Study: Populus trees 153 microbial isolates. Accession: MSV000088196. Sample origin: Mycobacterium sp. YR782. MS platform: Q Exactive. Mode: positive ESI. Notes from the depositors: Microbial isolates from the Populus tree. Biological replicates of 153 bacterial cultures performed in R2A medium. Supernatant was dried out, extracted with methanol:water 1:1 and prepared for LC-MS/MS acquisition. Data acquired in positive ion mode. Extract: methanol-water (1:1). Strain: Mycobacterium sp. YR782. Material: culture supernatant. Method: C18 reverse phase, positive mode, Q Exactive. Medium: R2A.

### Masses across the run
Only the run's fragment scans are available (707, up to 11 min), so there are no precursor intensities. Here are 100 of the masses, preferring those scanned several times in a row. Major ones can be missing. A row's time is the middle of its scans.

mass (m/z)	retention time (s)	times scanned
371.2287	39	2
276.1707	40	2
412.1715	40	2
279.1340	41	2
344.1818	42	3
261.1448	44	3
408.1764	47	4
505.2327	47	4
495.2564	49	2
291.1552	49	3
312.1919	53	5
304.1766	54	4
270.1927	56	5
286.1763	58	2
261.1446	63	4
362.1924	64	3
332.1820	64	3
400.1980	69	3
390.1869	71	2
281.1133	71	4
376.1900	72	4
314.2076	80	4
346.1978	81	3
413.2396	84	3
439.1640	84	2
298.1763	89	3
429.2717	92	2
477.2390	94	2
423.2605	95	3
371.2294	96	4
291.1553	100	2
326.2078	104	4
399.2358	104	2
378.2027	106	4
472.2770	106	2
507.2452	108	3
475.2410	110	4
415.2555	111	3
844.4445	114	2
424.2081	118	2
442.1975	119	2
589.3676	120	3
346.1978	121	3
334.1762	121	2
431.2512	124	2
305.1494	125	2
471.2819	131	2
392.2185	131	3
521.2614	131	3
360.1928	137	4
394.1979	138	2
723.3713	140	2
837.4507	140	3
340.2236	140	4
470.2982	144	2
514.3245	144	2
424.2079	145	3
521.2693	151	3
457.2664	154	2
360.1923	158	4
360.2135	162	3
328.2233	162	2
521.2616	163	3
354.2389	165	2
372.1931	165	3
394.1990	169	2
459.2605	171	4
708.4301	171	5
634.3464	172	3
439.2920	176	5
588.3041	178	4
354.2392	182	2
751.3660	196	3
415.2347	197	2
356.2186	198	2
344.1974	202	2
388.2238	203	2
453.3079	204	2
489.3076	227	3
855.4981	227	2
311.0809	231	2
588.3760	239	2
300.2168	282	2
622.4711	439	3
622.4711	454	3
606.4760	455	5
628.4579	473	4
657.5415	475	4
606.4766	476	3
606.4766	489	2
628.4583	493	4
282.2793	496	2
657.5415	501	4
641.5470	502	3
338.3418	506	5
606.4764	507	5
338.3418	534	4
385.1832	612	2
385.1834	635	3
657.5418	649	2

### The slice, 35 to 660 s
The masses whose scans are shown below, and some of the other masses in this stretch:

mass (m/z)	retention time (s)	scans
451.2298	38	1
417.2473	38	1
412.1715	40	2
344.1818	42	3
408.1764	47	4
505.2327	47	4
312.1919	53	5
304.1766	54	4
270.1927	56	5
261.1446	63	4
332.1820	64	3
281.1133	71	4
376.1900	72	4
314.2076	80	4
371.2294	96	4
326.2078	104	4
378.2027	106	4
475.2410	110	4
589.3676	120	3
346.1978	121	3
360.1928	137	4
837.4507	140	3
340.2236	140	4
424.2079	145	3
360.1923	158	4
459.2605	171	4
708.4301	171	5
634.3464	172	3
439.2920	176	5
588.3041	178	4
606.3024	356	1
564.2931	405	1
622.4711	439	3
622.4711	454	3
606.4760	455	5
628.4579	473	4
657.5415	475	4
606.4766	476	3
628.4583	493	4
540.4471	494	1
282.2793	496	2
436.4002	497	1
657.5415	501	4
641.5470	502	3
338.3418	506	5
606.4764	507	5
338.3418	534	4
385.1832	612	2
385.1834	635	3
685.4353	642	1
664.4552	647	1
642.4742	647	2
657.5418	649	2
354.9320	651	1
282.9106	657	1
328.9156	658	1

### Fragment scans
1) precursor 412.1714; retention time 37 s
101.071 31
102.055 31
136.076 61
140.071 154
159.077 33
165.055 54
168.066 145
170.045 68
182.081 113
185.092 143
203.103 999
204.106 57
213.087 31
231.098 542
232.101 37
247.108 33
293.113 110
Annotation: Tentatively Thr-Glu-Tyr, CC(O)C(N)C(=O)NC(CCC(=O)O)C(=O)NC(Cc1ccc(O)cc1)C(=O)O or a related isomer (C18H25N3O8, [M+H]+).
Possible structures for C18H25N3O8 [M+H]+ (probability):
- Thr-Glu-Tyr, CC(O)C(N)C(=O)NC(CCC(=O)O)C(=O)NC(Cc1ccc(O)cc1)C(=O)O, p=25%
- not listed, p=75%
Peaks:
- 136.076: C8H10NO+
- 140.071: C7H10NO2+
- 165.055: C9H9O3+
- 168.066: C8H10NO3+
- 170.045: C7H8NO4+
- 182.081: C9H12NO3+
- 185.092: C8H13N2O3+
- 203.103: C8H15N2O4+
- 231.098: C9H15N2O5+
- 293.113: C14H17N2O5+

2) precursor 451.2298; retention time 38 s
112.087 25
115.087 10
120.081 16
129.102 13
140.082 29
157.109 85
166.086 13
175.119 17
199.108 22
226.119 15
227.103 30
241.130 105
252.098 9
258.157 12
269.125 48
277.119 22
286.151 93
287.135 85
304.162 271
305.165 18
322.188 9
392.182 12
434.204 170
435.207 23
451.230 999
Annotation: Tentatively Arg-Glu-Phe, NC(N)=NCCCC(N)C(=O)NC(CCC(=O)O)C(=O)NC(Cc1ccccc1)C(=O)O or a related isomer (C20H30N6O6, [M+H]+).
Possible structures for C20H30N6O6 [M+H]+ (probability):
- Arg-Glu-Phe, NC(N)=NCCCC(N)C(=O)NC(CCC(=O)O)C(=O)NC(Cc1ccccc1)C(=O)O, p=22%
- not listed, p=78%
Peaks:
- 112.087: C5H10N3+
- 140.082: C6H10N3O+
- 157.109: C6H13N4O+
- 166.086: C9H12NO2+
- 175.119: C6H15N4O2+
- 199.108: C9H15N2O3+
- 226.119: C10H16N3O3+
- 227.103: C10H15N2O4+
- 241.130: C10H17N4O3+
- 258.157: C10H20N5O3+
- 269.125: C11H17N4O4+
- 277.119: C14H17N2O4+
- 286.151: C11H20N5O4+
- 287.135: C11H19N4O5+
- 304.162: C11H22N5O5+
- 392.182: C19H26N3O6+ (CH5N3 lost)
- 434.204: C20H28N5O6+ (NH3 lost)
- 451.230: precursor

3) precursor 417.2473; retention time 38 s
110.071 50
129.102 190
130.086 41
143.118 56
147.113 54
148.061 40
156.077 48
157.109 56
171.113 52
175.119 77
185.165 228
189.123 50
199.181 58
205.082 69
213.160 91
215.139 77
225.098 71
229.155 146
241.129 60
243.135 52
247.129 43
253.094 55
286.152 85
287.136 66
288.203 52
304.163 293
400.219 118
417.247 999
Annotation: Likely formula C17H32N6O6 ([M+H]+, ion C17H33N6O6+).
Peaks:
- 110.071: C5H8N3+
- 130.086: C6H12NO2+
- 143.118: C7H15N2O+
- 147.113: C6H15N2O2+
- 148.061: C5H10NO4+
- 156.077: C6H10N3O2+
- 157.109: C6H13N4O+
- 171.113: C8H15N2O2+
- 175.119: C6H15N4O2+
- 185.165: C10H21N2O+
- 189.123: C8H17N2O3+
- 199.181: C11H23N2O+
- 205.082: C7H13N2O5+
- 213.160: C11H21N2O2+
- 215.139: C10H19N2O3+
- 225.098: C9H13N4O3+
- 229.155: C11H21N2O3+
- 241.129: C10H17N4O3+
- 243.135: C11H19N2O4+
- 247.129: C10H19N2O5+
- 253.094: C12H15NO5+•
- 286.152: C11H20N5O4+
- 287.136: C11H19N4O5+
- 288.203: C12H26N5O3+
- 304.163: C11H22N5O5+
- 400.219: C17H30N5O6+ (NH3 lost)
- 417.247: precursor

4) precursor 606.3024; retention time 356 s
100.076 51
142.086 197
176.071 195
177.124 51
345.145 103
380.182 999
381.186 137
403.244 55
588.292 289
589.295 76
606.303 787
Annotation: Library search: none. Ranked ion formulas (unconfirmed): C30H44N3O10+ 0.56. The first would be C30H43N3O10 as [M+H]+. Assuming C30H44N3O10+: assigned ions: 588.292 C30H42N3O9+, 403.244 C19H35N2O7+, 380.182 C18H26N3O6+, 345.145 C18H21N2O5+, 177.124 C7H17N2O3+, 176.071 C10H10NO2+, 142.086 C7H12NO2+, 100.076 C5H10NO+. Precursor loses H2O to 588.292.

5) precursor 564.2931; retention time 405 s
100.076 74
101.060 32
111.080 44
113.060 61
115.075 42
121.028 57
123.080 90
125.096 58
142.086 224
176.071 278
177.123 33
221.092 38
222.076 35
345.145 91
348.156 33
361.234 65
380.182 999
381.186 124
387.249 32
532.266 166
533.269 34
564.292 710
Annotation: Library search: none. Formula: undetermined. Precursor loses CH4O to 532.266. Low-mass fragments fit 142.086 C7H12NO2+, 125.096 C8H13O+, 123.080 C8H11O+, 113.060 C6H9O2+, 100.076 C5H10NO+.

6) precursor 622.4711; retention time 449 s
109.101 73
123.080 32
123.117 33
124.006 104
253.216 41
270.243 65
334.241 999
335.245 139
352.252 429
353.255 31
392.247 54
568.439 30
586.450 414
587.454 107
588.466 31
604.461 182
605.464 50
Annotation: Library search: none. Ranked ion formulas (unconfirmed): C33H68NO7S+ 0.23. Precursor loses H2O to 604.461, 2 H2O to 586.450. Low-mass fragments fit 109.101 C8H13+.

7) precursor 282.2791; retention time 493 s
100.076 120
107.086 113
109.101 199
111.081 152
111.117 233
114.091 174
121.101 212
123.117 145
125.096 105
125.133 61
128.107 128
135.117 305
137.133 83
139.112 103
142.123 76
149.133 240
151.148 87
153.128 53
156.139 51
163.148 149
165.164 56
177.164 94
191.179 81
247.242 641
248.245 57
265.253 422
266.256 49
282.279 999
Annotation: A weak lead: FA 18:1 amide, C18H35NO, [M+H]+.
Peaks:
- 100.076: C5H10NO+
- 107.086: C8H11+
- 109.101: C8H13+
- 111.081: C7H11O+
- 111.117: C8H15+
- 114.091: C6H12NO+
- 121.101: C9H13+
- 123.117: C9H15+
- 125.096: C8H13O+
- 125.133: C9H17+
- 128.107: C7H14NO+
- 135.117: C10H15+
- 137.133: C10H17+
- 139.112: C9H15O+
- 142.123: C8H16NO+
- 149.133: C11H17+
- 151.148: C11H19+
- 153.128: C10H17O+
- 156.139: C9H18NO+
- 165.164: C12H21+
- 247.242: C18H31+ (H2O + NH3 lost)
- 265.253: C18H33O+ (NH3 lost)
- 282.279: precursor

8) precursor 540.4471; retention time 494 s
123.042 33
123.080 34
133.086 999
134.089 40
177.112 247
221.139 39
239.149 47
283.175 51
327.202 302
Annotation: Tentatively CCCCCCCCCCCCCCOCCOCCOCCOCCOCCOCCOCCO or a related isomer (C28H58O8, [M+NH4]+). Likely class: Organooxygen compounds.
Peaks:
- 239.149: C10H23O6+
- 283.175: C12H27O7+
- 327.202: C14H31O8+

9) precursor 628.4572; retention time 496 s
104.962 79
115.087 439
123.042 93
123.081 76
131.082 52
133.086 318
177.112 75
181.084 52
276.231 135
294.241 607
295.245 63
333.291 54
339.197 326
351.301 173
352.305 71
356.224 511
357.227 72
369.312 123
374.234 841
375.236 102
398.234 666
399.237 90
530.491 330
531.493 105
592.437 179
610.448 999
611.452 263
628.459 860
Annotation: Best ion formula, uncertain: C33H67NNaO6S+.
Peaks:
- 104.962: H2NaO3S+
- 123.042: C5H8NaO2+
- 123.081: C8H11O+
- 181.084: C8H14NaO3+
- 276.231: C16H31NNaO+
- 294.241: C16H33NNaO2+
- 356.224: C17H35NNaO3S+
- 374.234: C17H37NNaO4S+
- 398.234: C19H37NNaO4S+
- 530.491: C33H65NNaO2+ (H2O4S lost)
- 610.448: C33H65NNaO5S+ (H2O lost)
- 628.459: precursor

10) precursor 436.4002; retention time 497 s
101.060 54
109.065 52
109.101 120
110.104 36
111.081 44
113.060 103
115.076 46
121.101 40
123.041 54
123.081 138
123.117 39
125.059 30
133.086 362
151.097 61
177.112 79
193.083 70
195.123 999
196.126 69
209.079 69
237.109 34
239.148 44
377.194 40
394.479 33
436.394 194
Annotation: Tentatively 2-[2-[2-(2-hexadecoxyethoxy)ethoxy]ethoxy]ethanol, CCCCCCCCCCCCCCCCOCCOCCOCCOCCO or a related isomer (C24H50O5, [M+NH4]+). Likely class: Organooxygen compounds.
Peaks:
- 101.060: C5H9O2+
- 109.065: C7H9O+
- 109.101: C8H13+
- 111.081: C7H11O+
- 113.060: C6H9O2+
- 115.076: C6H11O2+
- 121.101: C9H13+
- 123.081: C8H11O+
- 151.097: C6H15O4+
- 195.123: C8H19O5+

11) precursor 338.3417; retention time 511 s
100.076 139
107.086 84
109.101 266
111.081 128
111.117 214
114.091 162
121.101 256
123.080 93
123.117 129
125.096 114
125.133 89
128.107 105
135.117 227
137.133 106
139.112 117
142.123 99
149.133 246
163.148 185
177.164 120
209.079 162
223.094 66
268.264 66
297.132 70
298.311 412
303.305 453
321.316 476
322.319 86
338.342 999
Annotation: A weak lead: FA 22:1 amide, C22H43NO, [M+H]+.
Peaks:
- 100.076: C5H10NO+
- 107.086: C8H11+
- 109.101: C8H13+
- 111.081: C7H11O+
- 111.117: C8H15+
- 114.091: C6H12NO+
- 121.101: C9H13+
- 123.080: C8H11O+
- 123.117: C9H15+
- 125.096: C8H13O+
- 125.133: C9H17+
- 128.107: C7H14NO+
- 135.117: C10H15+
- 137.133: C10H17+
- 139.112: C9H15O+
- 142.123: C8H16NO+
- 149.133: C11H17+
- 163.148: C12H19+
- 177.164: C13H21+
- 268.264: C17H34NO+ (C5H10 lost)
- 298.311: C19H40NO+ (C3H4 lost)
- 303.305: C22H39+ (H2O + NH3 lost)
- 321.316: C22H41O+ (NH3 lost)
- 338.342: precursor

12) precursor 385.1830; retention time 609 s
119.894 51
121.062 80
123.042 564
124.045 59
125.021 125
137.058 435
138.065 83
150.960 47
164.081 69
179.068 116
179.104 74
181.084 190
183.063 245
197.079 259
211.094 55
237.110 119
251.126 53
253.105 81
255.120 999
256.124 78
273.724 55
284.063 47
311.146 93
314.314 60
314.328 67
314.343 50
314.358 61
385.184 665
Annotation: Best ion formula, uncertain: C17H30NaO8+.
Peaks:
- 121.062: C6H10NaO+
- 123.042: C5H8NaO2+
- 125.021: C4H6NaO3+
- 137.058: C6H10NaO2+
- 179.068: C8H12NaO3+
- 179.104: C9H16NaO2+
- 181.084: C8H14NaO3+
- 183.063: C7H12NaO4+
- 197.079: C8H14NaO4+
- 211.094: C9H16NaO4+
- 237.110: C11H18NaO4+
- 251.126: C12H20NaO4+
- 253.105: C11H18NaO5+
- 255.120: C11H20NaO5+
- 311.146: C14H24NaO6+ (C3H6O2 lost)
- 385.184: precursor

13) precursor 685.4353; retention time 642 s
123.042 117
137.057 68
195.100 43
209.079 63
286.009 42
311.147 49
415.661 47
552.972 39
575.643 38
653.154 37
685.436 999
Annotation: Ion formula C42H63NaO4P+; adduct and structure open. Another ion of the same compound would help confirm this.

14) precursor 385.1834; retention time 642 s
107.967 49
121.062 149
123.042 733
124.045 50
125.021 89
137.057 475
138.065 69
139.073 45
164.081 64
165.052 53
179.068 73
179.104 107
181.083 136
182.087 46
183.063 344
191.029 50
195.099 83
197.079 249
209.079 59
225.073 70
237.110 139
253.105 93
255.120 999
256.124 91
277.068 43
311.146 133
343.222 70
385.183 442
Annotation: Best ion formula, uncertain: C17H30NaO8+.
Peaks:
- 121.062: C6H10NaO+
- 123.042: C5H8NaO2+
- 125.021: C4H6NaO3+
- 137.057: C6H10NaO2+
- 139.073: C6H12NaO2+
- 165.052: C7H10NaO3+
- 179.068: C8H12NaO3+
- 179.104: C9H16NaO2+
- 181.083: C8H14NaO3+
- 183.063: C7H12NaO4+
- 195.099: C9H16NaO3+
- 197.079: C8H14NaO4+
- 209.079: C9H14NaO4+
- 225.073: C9H14NaO5+
- 237.110: C11H18NaO4+
- 253.105: C11H18NaO5+
- 255.120: C11H20NaO5+
- 311.146: C14H24NaO6+ (C3H6O2 lost)
- 385.183: precursor

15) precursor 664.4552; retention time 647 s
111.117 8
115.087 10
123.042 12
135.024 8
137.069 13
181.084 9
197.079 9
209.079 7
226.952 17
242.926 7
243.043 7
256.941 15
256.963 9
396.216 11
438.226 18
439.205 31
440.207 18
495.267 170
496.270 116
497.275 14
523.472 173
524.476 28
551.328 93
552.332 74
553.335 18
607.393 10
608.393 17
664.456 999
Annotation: Best ion formula, uncertain: C36H67KNO7+. Another ion of the same compound would help confirm this.

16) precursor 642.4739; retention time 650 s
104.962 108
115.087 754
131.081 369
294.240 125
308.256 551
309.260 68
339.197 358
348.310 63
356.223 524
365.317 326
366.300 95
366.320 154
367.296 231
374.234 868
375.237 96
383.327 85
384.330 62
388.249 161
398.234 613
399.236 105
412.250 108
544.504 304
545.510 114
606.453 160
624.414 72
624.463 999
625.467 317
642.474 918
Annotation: Likely formula C34H69NO6S ([M+Na]+, ion C34H69NNaO6S+). Likely class: Fatty Acyls. Another ion of the same compound would help confirm this.
Peaks:
- 104.962: H2NaO3S+
- 294.240: C16H33NNaO2+
- 308.256: C17H35NNaO2+
- 356.223: C17H35NNaO3S+
- 374.234: C17H37NNaO4S+
- 384.330: C23H46NOS+
- 388.249: C18H39NNaO4S+
- 398.234: C19H37NNaO4S+
- 412.250: C20H39NNaO4S+
- 624.463: C34H67NNaO5S+ (H2O lost)
- 642.474: precursor

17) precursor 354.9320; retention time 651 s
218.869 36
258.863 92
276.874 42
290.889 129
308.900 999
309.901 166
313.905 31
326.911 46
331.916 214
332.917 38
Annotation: Likely inorganic or metal-containing ion.

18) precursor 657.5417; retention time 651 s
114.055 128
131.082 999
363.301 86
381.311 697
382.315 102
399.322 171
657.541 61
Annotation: Likely formula C37H72N2O7 ([M+H]+, ion C37H73N2O7+).
Peaks:
- 114.055: C5H8NO2+
- 131.082: C5H11N2O2+
- 381.311: C22H41N2O3+
- 399.322: C22H43N2O4+
- 657.541: precursor

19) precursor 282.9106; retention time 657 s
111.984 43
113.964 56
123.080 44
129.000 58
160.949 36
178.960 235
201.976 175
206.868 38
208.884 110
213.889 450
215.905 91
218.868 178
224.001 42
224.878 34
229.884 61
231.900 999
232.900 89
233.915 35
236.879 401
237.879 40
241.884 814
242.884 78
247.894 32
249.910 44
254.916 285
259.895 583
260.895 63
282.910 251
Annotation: Likely inorganic or metal-containing ion.

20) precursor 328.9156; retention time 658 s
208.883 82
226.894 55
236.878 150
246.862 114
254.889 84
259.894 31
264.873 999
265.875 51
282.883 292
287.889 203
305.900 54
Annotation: Likely inorganic or metal-containing ion.

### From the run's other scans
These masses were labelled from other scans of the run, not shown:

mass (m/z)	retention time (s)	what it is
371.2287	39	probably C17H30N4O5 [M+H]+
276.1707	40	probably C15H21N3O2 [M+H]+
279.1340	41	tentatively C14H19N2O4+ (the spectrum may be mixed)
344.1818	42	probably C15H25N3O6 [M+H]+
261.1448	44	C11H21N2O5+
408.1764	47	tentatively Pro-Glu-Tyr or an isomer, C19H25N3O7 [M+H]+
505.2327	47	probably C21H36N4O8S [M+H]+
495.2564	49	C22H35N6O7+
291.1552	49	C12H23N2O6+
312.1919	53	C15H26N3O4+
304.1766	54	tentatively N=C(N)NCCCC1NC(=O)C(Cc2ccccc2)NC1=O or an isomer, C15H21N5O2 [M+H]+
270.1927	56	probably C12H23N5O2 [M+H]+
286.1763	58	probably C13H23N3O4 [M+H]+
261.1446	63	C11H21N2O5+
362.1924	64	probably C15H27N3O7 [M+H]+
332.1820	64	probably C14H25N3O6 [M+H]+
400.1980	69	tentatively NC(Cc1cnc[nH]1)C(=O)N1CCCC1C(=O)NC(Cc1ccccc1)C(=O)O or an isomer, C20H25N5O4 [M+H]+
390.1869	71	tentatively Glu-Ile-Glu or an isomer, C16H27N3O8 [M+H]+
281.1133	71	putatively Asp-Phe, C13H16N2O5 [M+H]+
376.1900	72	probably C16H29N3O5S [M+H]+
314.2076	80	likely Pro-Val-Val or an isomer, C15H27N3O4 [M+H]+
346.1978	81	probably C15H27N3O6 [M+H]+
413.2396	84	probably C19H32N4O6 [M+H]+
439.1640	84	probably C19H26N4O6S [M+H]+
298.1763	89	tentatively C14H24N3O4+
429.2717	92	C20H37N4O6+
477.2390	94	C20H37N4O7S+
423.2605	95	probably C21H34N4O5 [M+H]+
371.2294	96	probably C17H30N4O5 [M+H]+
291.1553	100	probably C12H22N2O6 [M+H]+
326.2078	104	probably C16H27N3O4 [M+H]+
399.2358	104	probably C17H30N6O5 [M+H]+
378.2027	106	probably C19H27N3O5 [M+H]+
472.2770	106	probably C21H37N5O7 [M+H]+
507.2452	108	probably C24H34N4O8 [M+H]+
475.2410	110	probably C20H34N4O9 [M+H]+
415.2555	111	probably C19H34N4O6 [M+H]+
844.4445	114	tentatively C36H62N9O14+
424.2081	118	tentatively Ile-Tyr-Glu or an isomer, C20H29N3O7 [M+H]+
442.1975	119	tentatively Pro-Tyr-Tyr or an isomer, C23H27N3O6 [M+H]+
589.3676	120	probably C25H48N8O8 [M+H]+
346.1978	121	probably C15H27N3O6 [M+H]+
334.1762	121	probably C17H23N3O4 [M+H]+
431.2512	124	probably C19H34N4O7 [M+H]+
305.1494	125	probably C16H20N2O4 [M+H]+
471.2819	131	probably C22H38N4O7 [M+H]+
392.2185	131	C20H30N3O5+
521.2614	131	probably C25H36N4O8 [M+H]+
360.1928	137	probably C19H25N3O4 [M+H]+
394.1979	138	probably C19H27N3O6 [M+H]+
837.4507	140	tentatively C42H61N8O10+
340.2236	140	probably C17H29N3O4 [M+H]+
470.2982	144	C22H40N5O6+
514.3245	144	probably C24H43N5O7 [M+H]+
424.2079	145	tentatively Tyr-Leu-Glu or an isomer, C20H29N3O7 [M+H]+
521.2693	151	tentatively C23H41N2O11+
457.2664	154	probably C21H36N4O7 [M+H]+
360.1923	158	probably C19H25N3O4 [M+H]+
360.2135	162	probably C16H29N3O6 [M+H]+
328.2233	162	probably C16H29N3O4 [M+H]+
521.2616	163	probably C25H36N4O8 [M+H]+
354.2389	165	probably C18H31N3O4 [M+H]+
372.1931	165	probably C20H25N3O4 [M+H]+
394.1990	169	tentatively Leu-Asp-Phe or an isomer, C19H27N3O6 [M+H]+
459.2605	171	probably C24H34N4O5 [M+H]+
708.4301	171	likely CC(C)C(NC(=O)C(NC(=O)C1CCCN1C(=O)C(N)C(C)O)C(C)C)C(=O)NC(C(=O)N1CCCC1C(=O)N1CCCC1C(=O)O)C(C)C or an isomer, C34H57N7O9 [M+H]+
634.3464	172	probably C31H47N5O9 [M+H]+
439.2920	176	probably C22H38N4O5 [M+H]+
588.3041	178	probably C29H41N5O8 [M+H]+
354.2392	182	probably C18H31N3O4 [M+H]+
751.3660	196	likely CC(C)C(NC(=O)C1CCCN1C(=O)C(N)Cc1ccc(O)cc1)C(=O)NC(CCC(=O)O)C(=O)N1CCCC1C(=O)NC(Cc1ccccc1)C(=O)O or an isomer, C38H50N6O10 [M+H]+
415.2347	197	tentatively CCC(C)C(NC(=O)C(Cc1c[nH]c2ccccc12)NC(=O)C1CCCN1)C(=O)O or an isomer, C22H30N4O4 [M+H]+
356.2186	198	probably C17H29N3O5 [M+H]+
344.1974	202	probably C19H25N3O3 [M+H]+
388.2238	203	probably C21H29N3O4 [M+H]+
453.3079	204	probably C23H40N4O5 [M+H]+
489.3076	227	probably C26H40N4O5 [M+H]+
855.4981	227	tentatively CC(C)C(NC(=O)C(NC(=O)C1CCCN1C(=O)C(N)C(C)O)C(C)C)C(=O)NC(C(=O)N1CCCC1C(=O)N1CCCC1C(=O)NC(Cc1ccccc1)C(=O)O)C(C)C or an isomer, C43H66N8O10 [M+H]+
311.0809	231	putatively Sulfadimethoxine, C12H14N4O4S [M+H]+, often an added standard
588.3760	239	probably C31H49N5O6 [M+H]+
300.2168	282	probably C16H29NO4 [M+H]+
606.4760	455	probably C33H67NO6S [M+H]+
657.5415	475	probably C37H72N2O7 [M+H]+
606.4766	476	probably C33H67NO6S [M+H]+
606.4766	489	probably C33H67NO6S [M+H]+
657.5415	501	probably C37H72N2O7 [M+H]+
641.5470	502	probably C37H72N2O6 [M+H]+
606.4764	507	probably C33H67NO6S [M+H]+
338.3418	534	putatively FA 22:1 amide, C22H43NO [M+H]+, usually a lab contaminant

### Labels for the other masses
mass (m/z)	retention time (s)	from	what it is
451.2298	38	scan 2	tentatively Arg-Glu-Phe or an isomer, C20H30N6O6 [M+H]+
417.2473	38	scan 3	probably C17H32N6O6 [M+H]+
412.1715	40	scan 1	tentatively Thr-Glu-Tyr or an isomer, C18H25N3O8 [M+H]+
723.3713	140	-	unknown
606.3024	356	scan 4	unknown
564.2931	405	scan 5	unknown
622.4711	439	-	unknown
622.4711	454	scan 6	unknown
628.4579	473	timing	probably [M+Na]+ of the molecule that gives 606.4766 (C33H67NO6S)
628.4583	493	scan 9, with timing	probably [M+Na]+ of the molecule that gives 606.4766 (C33H67NO6S)
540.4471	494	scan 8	tentatively CCCCCCCCCCCCCCOCCOCCOCCOCCOCCOCCOCCO or an isomer, C28H58O8 [M+NH4]+, usually a lab contaminant
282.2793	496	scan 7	tentatively FA 18:1 amide, C18H35NO [M+H]+, usually a lab contaminant
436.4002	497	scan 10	tentatively 2-[2-[2-(2-hexadecoxyethoxy)ethoxy]ethoxy]ethanol or an isomer, C24H50O5 [M+NH4]+, usually a lab contaminant
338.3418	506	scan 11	tentatively FA 22:1 amide, C22H43NO [M+H]+, usually a lab contaminant
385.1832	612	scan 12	tentatively C17H30NaO8+
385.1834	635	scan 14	tentatively C17H30NaO8+
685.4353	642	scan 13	probably C42H63NaO4P+
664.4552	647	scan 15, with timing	tentatively C36H67KNO7+, though it may just be [M+2Na-H]+ of the molecule that gives 642.4742 (C34H69NO6S)
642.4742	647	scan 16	probably C34H69NO6S [M+Na]+
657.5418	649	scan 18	probably C37H72N2O7 [M+H]+
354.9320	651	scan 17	probably an inorganic or metal-containing ion
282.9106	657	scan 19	probably an inorganic or metal-containing ion
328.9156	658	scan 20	probably an inorganic or metal-containing ion

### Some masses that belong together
- At 476 s, 2 masses probably come from one molecule, C33H67NO6S: 606.4766 [M+H]+ and 628.4579 [M+Na]+.
- At 489 s, 2 masses probably come from one molecule, C33H67NO6S: 606.4766 [M+H]+ and 628.4583 [M+Na]+.